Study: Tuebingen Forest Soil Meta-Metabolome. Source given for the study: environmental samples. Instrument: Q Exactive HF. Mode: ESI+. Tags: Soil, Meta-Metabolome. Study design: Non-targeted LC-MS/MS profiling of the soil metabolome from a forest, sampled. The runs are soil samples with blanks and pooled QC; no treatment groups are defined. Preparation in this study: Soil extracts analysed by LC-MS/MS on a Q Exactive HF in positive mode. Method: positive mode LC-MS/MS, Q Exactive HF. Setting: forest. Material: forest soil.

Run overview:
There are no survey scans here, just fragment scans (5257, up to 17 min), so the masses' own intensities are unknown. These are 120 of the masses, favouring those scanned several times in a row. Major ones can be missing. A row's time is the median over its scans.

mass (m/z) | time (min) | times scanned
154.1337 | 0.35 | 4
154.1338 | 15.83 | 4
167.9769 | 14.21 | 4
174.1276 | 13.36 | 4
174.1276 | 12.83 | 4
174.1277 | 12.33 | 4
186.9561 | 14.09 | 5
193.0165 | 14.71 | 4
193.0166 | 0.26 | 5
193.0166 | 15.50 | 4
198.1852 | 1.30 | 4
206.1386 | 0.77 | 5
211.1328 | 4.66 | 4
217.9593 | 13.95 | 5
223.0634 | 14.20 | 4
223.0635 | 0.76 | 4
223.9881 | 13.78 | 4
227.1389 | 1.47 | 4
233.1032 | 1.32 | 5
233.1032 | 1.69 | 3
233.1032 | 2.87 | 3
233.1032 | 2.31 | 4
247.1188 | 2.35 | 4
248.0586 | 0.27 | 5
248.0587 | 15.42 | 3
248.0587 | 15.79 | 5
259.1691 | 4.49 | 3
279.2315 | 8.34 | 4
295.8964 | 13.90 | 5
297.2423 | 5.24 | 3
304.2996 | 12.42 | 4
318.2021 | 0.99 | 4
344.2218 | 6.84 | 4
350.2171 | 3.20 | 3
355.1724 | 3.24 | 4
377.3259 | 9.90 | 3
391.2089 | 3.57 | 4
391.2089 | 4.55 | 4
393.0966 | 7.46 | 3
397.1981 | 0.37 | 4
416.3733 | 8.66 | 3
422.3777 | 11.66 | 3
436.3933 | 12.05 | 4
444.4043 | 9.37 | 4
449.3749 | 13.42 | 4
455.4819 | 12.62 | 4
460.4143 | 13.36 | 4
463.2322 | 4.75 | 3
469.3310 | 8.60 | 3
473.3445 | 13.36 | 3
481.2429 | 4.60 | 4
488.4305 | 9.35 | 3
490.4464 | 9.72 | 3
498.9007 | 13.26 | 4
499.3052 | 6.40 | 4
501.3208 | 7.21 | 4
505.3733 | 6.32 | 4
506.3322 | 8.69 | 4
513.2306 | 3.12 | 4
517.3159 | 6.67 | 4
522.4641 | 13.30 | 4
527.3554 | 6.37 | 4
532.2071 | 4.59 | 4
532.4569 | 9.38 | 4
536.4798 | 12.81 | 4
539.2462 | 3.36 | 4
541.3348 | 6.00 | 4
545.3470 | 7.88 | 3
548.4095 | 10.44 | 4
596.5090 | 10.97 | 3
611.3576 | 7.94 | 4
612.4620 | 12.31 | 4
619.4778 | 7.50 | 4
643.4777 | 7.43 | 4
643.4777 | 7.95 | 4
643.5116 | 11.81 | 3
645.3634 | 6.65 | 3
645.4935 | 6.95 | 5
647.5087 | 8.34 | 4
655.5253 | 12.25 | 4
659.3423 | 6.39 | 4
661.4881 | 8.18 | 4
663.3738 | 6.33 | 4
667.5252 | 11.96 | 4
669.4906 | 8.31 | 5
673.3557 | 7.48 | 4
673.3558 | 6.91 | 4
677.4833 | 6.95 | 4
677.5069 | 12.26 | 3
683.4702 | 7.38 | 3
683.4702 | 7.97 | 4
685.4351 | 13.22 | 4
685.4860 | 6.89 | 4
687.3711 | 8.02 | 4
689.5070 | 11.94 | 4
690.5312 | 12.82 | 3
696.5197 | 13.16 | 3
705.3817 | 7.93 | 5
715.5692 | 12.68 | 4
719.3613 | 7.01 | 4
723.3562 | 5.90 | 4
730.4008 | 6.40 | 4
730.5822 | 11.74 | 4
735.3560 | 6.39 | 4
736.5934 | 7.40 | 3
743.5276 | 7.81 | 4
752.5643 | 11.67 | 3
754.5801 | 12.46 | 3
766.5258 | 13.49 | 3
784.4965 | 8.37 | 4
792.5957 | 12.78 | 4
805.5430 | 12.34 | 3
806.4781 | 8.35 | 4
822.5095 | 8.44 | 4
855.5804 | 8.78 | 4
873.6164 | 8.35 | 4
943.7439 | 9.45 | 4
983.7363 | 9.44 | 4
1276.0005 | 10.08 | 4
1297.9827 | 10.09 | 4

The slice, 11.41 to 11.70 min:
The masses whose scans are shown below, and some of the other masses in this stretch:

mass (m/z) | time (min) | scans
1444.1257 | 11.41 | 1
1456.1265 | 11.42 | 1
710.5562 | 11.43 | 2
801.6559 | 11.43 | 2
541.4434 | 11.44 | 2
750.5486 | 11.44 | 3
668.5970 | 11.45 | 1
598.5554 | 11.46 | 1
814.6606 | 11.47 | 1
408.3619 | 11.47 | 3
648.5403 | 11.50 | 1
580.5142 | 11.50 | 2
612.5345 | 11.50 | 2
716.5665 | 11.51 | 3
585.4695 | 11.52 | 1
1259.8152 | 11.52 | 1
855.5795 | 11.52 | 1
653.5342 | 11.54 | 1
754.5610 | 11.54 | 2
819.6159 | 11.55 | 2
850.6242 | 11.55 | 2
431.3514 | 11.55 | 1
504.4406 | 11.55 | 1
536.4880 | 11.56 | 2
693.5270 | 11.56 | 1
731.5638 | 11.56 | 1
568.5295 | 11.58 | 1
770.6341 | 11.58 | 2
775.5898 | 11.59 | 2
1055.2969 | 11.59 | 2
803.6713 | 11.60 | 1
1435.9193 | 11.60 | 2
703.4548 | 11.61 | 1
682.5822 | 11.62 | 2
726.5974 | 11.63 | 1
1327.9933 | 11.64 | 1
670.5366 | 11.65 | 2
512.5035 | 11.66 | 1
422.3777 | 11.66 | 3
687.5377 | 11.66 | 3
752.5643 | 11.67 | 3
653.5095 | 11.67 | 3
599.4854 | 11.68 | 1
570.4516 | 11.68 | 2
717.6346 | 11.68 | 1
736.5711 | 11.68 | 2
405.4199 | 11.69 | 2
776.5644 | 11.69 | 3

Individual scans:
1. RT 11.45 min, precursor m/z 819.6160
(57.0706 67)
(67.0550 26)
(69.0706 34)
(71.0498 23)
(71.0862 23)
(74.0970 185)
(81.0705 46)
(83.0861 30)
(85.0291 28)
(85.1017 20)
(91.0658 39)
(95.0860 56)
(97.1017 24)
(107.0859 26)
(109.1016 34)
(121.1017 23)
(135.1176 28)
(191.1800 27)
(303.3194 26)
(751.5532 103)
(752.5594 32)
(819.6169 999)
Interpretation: Mass differences fit C5H8 to 751.5532. By mass alone: 109.1016 C8H13+, 107.0859 C8H11+, 97.1017 C7H13+, 95.0860 C7H11+, 85.1017 C6H13+, 83.0861 C6H11+.

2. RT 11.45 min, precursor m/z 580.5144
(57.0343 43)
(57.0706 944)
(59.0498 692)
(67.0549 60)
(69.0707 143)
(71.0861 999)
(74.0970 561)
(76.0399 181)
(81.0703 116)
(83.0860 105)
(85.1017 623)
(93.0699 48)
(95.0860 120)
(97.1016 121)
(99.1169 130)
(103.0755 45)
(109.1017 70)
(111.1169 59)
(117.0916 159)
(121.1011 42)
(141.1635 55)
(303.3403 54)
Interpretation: Ion formula C32H70NO7+; adduct and structure open. Class: Organooxygen compounds.
Peak formulas, by exact mass:
  57.0343 C3H5O+
  57.0706 C4H9+
  59.0498 C3H7O+
  67.0549 C5H7+
  69.0707 C5H9+
  71.0861 C5H11+
  81.0703 C6H9+
  83.0860 C6H11+
  85.1017 C6H13+
  93.0699 C7H9+
  95.0860 C7H11+
  97.1016 C7H13+
  99.1169 C7H15+
  103.0755 C5H11O2+
  109.1017 C8H13+
  111.1169 C8H15+
  117.0916 C6H13O2+
  141.1635 C10H21+

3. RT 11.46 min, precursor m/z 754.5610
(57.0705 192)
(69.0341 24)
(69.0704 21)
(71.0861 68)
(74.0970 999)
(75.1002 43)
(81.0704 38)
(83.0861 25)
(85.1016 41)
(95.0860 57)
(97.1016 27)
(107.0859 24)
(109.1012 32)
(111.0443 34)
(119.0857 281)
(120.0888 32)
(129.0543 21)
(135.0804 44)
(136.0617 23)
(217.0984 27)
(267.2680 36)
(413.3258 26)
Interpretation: Candidate ion formulas, none certain: C46H76NO7+, score 0.73. Top candidate: [M+H]+ of C46H75NO7. Under C46H76NO7+: peaks explained: 135.0804 C9H11O+, 119.0857 C9H11+, 95.0860 C7H11+, 85.1016 C6H13+, 74.0970 C4H12N+, 71.0861 C5H11+, 57.0705 C4H9+.

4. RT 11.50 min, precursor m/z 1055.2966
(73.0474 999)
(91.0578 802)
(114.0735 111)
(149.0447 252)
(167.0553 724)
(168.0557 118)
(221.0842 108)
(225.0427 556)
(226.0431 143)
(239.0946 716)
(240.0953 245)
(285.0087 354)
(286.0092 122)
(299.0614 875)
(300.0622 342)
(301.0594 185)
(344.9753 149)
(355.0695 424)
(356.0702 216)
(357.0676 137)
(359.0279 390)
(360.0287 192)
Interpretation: Reads as siloxane background ion.

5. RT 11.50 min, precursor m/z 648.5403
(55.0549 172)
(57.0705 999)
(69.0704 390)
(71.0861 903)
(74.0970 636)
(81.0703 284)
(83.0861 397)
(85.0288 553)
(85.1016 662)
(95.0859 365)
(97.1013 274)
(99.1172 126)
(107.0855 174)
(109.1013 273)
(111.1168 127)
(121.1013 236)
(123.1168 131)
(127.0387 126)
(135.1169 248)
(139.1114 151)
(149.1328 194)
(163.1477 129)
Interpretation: By mass alone: 149.1328 C11H17+, 127.0387 C6H7O3+, 111.1168 C8H15+, 109.1013 C8H13+, 107.0855 C8H11+, 99.1172 C7H15+, 97.1013 C7H13+, 95.0859 C7H11+, 85.1016 C6H13+, 85.0288 C4H5O2+, 81.0703 C6H9+.

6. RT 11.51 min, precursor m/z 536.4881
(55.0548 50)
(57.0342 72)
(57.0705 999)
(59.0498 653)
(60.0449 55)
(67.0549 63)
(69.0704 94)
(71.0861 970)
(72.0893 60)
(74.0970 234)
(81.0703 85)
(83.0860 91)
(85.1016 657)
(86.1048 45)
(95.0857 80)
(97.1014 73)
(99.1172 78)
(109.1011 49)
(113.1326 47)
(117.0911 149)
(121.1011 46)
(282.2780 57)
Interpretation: Ion formula C30H66NO6+; adduct and structure open.
Peak formulas, by exact mass:
  55.0548 C4H7+
  57.0342 C3H5O+
  57.0705 C4H9+
  59.0498 C3H7O+
  67.0549 C5H7+
  69.0704 C5H9+
  71.0861 C5H11+
  81.0703 C6H9+
  83.0860 C6H11+
  85.1016 C6H13+
  95.0857 C7H11+
  97.1014 C7H13+
  99.1172 C7H15+
  109.1011 C8H13+
  113.1326 C8H17+
  117.0911 C6H13O2+

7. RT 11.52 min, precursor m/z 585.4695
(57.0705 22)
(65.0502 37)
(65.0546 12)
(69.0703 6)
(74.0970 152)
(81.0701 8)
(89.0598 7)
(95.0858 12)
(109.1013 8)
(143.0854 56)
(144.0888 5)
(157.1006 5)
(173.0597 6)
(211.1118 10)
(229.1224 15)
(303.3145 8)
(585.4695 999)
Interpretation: Ion formula probably C32H66NaO7+. This ion alone may not settle the call.

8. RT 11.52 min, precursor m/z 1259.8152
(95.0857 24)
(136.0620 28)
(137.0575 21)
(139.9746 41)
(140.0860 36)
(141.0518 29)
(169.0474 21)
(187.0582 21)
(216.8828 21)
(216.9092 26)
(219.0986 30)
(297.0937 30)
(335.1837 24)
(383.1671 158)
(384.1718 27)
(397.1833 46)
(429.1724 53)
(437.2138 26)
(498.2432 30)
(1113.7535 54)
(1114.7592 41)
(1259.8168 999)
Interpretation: By mass alone: 136.0620 C5H6N5+, 95.0857 C7H11+.

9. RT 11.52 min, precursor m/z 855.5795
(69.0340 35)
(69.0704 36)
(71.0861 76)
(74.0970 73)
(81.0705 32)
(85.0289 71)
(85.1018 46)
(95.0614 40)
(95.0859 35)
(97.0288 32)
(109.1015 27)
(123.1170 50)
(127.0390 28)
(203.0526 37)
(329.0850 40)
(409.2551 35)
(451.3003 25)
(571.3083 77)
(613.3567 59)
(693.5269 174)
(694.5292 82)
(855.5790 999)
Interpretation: Mass differences fit C6H10O5 to 693.5269. By mass alone: 127.0390 C6H7O3+, 109.1015 C8H13+, 97.0288 C5H5O2+, 95.0859 C7H11+, 85.0289 C4H5O2+, 74.0970 C4H12N+, 69.0340 C4H5O+.

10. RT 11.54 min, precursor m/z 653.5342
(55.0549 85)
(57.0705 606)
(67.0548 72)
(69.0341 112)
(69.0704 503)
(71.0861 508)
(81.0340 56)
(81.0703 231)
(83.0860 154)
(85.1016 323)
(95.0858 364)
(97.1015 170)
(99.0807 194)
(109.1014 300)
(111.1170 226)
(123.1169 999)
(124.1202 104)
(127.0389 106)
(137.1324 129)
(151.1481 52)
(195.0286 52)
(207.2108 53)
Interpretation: Ion formula probably C39H73O7+.
Peak formulas, by exact mass:
  55.0549 C4H7+
  57.0705 C4H9+
  67.0548 C5H7+
  69.0341 C4H5O+
  69.0704 C5H9+
  71.0861 C5H11+
  81.0340 C5H5O+
  81.0703 C6H9+
  83.0860 C6H11+
  85.1016 C6H13+
  95.0858 C7H11+
  97.1015 C7H13+
  99.0807 C6H11O+
  109.1014 C8H13+
  111.1170 C8H15+
  127.0389 C6H7O3+
  137.1324 C10H17+
  151.1481 C11H19+
  195.0286 C9H7O5+
  207.2108 C15H27+

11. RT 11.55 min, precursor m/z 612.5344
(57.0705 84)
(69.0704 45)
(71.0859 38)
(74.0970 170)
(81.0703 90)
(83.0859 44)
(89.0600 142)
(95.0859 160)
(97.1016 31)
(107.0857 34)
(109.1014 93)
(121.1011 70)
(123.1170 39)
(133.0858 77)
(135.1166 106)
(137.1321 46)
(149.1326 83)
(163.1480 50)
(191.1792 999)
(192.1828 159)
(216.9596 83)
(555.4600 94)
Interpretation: Candidate ion formulas, none certain: C40H70NO3+, score 0.74. Under C40H70NO3+: fragments: 191.1792 C14H23+, 163.1480 C12H19+, 149.1326 C11H17+, 137.1321 C10H17+, 109.1014 C8H13+, 95.0859 C7H11+, 83.0859 C6H11+, 81.0703 C6H9+, 74.0970 C4H12N+, 69.0704 C5H9+, 57.0705 C4H9+.

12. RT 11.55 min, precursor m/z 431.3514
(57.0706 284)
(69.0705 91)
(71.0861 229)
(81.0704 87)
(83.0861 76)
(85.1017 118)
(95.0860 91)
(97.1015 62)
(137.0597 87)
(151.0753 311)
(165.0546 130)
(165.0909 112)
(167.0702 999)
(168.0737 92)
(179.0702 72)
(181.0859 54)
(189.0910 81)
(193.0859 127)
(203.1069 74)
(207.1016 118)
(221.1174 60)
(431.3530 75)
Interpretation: C28H47O3+; most likely C28H46O3 as [M+H]+. No structure assigned. Class: Prenol lipids.
Structure candidates for C28H46O3 [M+H]+, most likely first:
  CC(=CCC1=C(O)C(C)=C(C)C(=O)C1=O)CCCC(C)CCCC(C)CCCC(C)C (0.25)
  CC1=C(C)C2=C(CCC(C)(CCCC(C)CCCC(C)CCCC(C)C)O2)C(=O)C1=O (0.19)
  2-hexadecyl-2,7,8-trimethyl-3,4-dihydrochromene-5,6-dione, CCCCCCCCCCCCCCCCC1(C)CCC2=C(O1)C(C)=C(C)C(=O)C2=O (0.03)
  something else (0.53)
Peak formulas, by exact mass:
  57.0706 C4H9+
  69.0705 C5H9+
  71.0861 C5H11+
  81.0704 C6H9+
  83.0861 C6H11+
  85.1017 C6H13+
  95.0860 C7H11+
  97.1015 C7H13+
  137.0597 C8H9O2+
  151.0753 C9H11O2+
  165.0546 C9H9O3+
  165.0909 C10H13O2+
  167.0702 C9H11O3+
  179.0702 C10H11O3+
  181.0859 C10H13O3+
  189.0910 C12H13O2+
  193.0859 C11H13O3+
  203.1069 C13H15O2+
  207.1016 C12H15O3+
  221.1174 C13H17O3+
  431.3530 C28H47O3+ precursor

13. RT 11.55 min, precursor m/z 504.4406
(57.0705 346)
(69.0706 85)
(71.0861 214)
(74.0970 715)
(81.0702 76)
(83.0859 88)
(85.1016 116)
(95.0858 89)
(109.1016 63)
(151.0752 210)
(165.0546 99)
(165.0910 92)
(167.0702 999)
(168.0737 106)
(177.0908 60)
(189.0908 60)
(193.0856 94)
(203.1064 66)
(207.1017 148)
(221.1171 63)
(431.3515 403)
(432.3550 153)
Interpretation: Ion formula probably C32H58NO3+.
Peak formulas, by exact mass:
  57.0705 C4H9+
  69.0706 C5H9+
  71.0861 C5H11+
  74.0970 C4H12N+
  81.0702 C6H9+
  83.0859 C6H11+
  85.1016 C6H13+
  95.0858 C7H11+
  109.1016 C8H13+
  151.0752 C9H11O2+
  165.0546 C9H9O3+
  165.0910 C10H13O2+
  167.0702 C9H11O3+
  177.0908 C11H13O2+
  189.0908 C12H13O2+
  193.0856 C11H13O3+
  203.1064 C13H15O2+
  207.1017 C12H15O3+
  221.1171 C13H17O3+
  431.3515 C28H47O3+ (loss of C4H11N)

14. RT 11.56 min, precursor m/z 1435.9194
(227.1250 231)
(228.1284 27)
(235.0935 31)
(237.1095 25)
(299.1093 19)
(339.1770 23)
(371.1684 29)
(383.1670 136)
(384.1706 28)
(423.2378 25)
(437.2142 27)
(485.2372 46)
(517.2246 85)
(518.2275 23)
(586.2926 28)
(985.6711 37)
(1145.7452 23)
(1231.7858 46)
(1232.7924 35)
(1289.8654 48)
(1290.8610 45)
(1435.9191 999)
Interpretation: Mass differences fit C6H10O4 to 1289.8654.

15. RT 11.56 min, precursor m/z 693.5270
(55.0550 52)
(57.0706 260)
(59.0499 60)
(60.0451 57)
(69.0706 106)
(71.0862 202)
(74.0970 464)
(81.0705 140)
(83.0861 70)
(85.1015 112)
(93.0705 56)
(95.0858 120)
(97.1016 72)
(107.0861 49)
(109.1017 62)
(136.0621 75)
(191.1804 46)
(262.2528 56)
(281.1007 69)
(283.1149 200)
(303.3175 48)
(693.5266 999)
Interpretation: By mass alone: 136.0621 C5H6N5+, 109.1017 C8H13+, 97.1016 C7H13+, 95.0858 C7H11+, 85.1015 C6H13+.

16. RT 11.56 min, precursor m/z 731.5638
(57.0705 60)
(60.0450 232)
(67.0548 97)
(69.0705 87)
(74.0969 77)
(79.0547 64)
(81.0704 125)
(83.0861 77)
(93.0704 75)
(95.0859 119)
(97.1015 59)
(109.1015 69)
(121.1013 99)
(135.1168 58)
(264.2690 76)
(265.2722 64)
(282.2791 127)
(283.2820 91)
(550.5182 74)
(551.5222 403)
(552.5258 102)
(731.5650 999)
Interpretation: By mass alone: 109.1015 C8H13+, 97.1015 C7H13+, 95.0859 C7H11+, 93.0704 C7H9+, 83.0861 C6H11+, 81.0704 C6H9+, 79.0547 C6H7+, 74.0969 C4H12N+.

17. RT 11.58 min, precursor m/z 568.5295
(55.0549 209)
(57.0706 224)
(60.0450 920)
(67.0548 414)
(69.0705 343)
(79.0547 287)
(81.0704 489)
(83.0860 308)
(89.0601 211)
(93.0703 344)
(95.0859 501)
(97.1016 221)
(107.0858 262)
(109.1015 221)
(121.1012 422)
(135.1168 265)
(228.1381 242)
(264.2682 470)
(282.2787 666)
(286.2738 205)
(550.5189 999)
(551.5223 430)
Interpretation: Likely the lipid Cer 35:1;O3 (C35H69NO4, [M+H]+).
Peak formulas, by exact mass:
  55.0549 C4H7+
  57.0706 C4H9+
  60.0450 C2H6NO+
  67.0548 C5H7+
  69.0705 C5H9+
  79.0547 C6H7+
  81.0704 C6H9+
  83.0860 C6H11+
  93.0703 C7H9+
  95.0859 C7H11+
  97.1016 C7H13+
  107.0858 C8H11+
  109.1015 C8H13+
  264.2682 C18H34N+
  282.2787 C18H36NO+
  286.2738 C17H36NO2+
  550.5189 C35H68NO3+ (loss of H2O)

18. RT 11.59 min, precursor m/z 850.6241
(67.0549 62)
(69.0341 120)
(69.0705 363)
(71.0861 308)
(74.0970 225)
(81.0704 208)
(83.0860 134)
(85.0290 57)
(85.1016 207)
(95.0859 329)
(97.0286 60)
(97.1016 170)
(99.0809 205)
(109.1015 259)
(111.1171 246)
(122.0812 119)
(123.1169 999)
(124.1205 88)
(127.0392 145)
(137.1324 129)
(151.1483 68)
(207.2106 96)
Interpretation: By mass alone: 151.1483 C11H19+, 137.1324 C10H17+, 127.0392 C6H7O3+, 122.0812 C4H12NO3+, 111.1171 C8H15+, 109.1015 C8H13+, 99.0809 C6H11O+, 97.1016 C7H13+, 97.0286 C5H5O2+, 95.0859 C7H11+, 85.1016 C6H13+, 85.0290 C4H5O2+, 83.0860 C6H11+.

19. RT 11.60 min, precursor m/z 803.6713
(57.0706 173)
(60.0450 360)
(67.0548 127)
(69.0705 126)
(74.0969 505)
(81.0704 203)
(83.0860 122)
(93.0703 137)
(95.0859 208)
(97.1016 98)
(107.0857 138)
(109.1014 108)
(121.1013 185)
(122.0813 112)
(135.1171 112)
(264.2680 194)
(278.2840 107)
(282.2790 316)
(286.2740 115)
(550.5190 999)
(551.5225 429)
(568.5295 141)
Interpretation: By mass alone: 122.0813 C4H12NO3+, 109.1014 C8H13+, 107.0857 C8H11+, 97.1016 C7H13+, 95.0859 C7H11+, 93.0703 C7H9+, 83.0860 C6H11+, 81.0704 C6H9+, 74.0969 C4H12N+.

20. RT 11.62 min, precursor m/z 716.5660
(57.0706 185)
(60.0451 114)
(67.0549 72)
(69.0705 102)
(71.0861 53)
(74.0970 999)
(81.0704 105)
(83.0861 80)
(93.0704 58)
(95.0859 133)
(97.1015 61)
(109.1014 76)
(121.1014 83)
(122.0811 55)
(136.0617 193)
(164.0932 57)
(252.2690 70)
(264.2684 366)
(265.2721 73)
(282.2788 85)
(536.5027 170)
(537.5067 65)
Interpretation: C40H78NO9+; most likely C40H77NO9 as [M+H]+. No structure assigned. Class: Sphingolipids.
Peak formulas, by exact mass:
  57.0706 C4H9+
  60.0451 C2H6NO+
  67.0549 C5H7+
  69.0705 C5H9+
  71.0861 C5H11+
  74.0970 C4H12N+
  81.0704 C6H9+
  83.0861 C6H11+
  93.0704 C7H9+
  95.0859 C7H11+
  97.1015 C7H13+
  109.1014 C8H13+
  122.0811 C4H12NO3+
  252.2690 C17H34N+
  264.2684 C18H34N+
  282.2788 C18H36NO+
  536.5027 C34H66NO3+

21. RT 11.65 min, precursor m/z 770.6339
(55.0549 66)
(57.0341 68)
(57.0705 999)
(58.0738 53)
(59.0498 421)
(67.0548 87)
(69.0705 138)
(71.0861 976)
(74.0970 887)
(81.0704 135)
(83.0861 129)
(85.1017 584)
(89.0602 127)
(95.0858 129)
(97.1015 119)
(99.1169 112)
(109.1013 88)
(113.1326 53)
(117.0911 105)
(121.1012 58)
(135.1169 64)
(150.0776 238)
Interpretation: Ion formula probably C41H88NO11+.
Peak formulas, by exact mass:
  55.0549 C4H7+
  57.0341 C3H5O+
  57.0705 C4H9+
  59.0498 C3H7O+
  67.0548 C5H7+
  69.0705 C5H9+
  71.0861 C5H11+
  81.0704 C6H9+
  83.0861 C6H11+
  85.1017 C6H13+
  95.0858 C7H11+
  97.1015 C7H13+
  99.1169 C7H15+
  109.1013 C8H13+
  113.1326 C8H17+
  117.0911 C6H13O2+

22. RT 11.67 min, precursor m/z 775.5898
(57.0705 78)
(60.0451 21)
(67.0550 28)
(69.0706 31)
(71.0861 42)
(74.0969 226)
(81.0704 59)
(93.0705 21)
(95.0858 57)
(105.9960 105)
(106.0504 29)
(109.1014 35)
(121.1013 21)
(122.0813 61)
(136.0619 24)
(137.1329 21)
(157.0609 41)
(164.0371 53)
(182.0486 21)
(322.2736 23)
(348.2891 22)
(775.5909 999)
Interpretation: Ion formula probably C41H84NaO11+. This ion alone may not settle the call.

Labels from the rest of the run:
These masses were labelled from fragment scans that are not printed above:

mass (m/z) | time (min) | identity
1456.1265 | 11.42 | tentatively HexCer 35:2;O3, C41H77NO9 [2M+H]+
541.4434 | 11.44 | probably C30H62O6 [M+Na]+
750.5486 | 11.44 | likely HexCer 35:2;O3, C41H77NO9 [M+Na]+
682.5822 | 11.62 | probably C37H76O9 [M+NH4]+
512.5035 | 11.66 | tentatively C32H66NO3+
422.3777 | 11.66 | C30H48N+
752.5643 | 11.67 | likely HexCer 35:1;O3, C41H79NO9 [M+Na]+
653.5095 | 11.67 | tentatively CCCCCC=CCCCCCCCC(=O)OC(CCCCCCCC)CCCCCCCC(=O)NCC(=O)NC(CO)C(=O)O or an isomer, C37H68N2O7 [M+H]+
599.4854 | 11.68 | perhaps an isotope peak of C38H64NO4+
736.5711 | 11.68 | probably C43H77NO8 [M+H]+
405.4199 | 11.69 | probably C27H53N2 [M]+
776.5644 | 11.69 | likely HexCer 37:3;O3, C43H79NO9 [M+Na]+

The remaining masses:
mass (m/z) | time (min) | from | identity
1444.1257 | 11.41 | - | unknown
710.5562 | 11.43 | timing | probably [M+H-H2O]+ of the molecule that gives 1456.1265 (tentatively HexCer 35:2;O3)
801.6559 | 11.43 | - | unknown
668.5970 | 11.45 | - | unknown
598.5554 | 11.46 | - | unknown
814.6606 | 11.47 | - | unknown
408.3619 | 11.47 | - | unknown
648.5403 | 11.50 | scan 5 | unknown
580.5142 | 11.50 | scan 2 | C32H70NO7+
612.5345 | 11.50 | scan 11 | unknown
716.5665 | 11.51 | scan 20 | probably C40H77NO9 [M+H]+
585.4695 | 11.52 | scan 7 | tentatively C32H66NaO7+
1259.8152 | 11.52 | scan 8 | unknown
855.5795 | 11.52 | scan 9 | unknown
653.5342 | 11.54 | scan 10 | tentatively C39H73O7+
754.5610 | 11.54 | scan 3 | unknown
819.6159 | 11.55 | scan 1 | unknown
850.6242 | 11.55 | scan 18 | unknown
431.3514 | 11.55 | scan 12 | probably C28H46O3 [M+H]+
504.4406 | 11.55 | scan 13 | tentatively C32H58NO3+
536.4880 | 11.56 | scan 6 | C30H66NO6+
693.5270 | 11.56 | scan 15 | unknown
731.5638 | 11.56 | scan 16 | unknown
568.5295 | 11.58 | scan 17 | likely Cer 35:1;O3, C35H69NO4 [M+H]+
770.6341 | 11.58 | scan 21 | tentatively C41H88NO11+
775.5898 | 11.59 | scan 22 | tentatively C41H84NaO11+
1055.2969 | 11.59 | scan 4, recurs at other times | probably a siloxane background ion (perhaps background, or a peak's tail)
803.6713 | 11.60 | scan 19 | unknown
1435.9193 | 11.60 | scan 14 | unknown
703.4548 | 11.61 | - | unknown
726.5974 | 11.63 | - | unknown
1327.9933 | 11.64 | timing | probably [2M+Na]+ of the molecule that gives 653.5095 (C37H68N2O7)
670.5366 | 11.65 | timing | probably [M+NH4]+ of the molecule that gives 653.5095 (C37H68N2O7)
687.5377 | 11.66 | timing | probably [M+Na]+ of the molecule that gives 682.5822 (C37H76O9)
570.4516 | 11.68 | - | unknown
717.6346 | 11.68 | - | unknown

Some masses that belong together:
- At 11.42 min, 2 masses probably come from one molecule, tentatively HexCer 35:2;O3 (C41H77NO9): 1456.1265 [2M+H]+ and 710.5562 [M+H-H2O]+.
- At 11.62 min, 2 masses probably come from one molecule, C37H76O9: 682.5822 [M+NH4]+ and 687.5377 [M+Na]+.
- At 11.67 min, 3 masses probably come from one molecule, tentatively CCCCCC=CCCCCCCCC(=O)OC(CCCCCCCC)CCCCCCCC(=O)NCC(=O)NC(CO)C(=O)O or an isomer (C37H68N2O7): 653.5095 [M+H]+, 670.5366 [M+NH4]+ and 1327.9933 [2M+Na]+.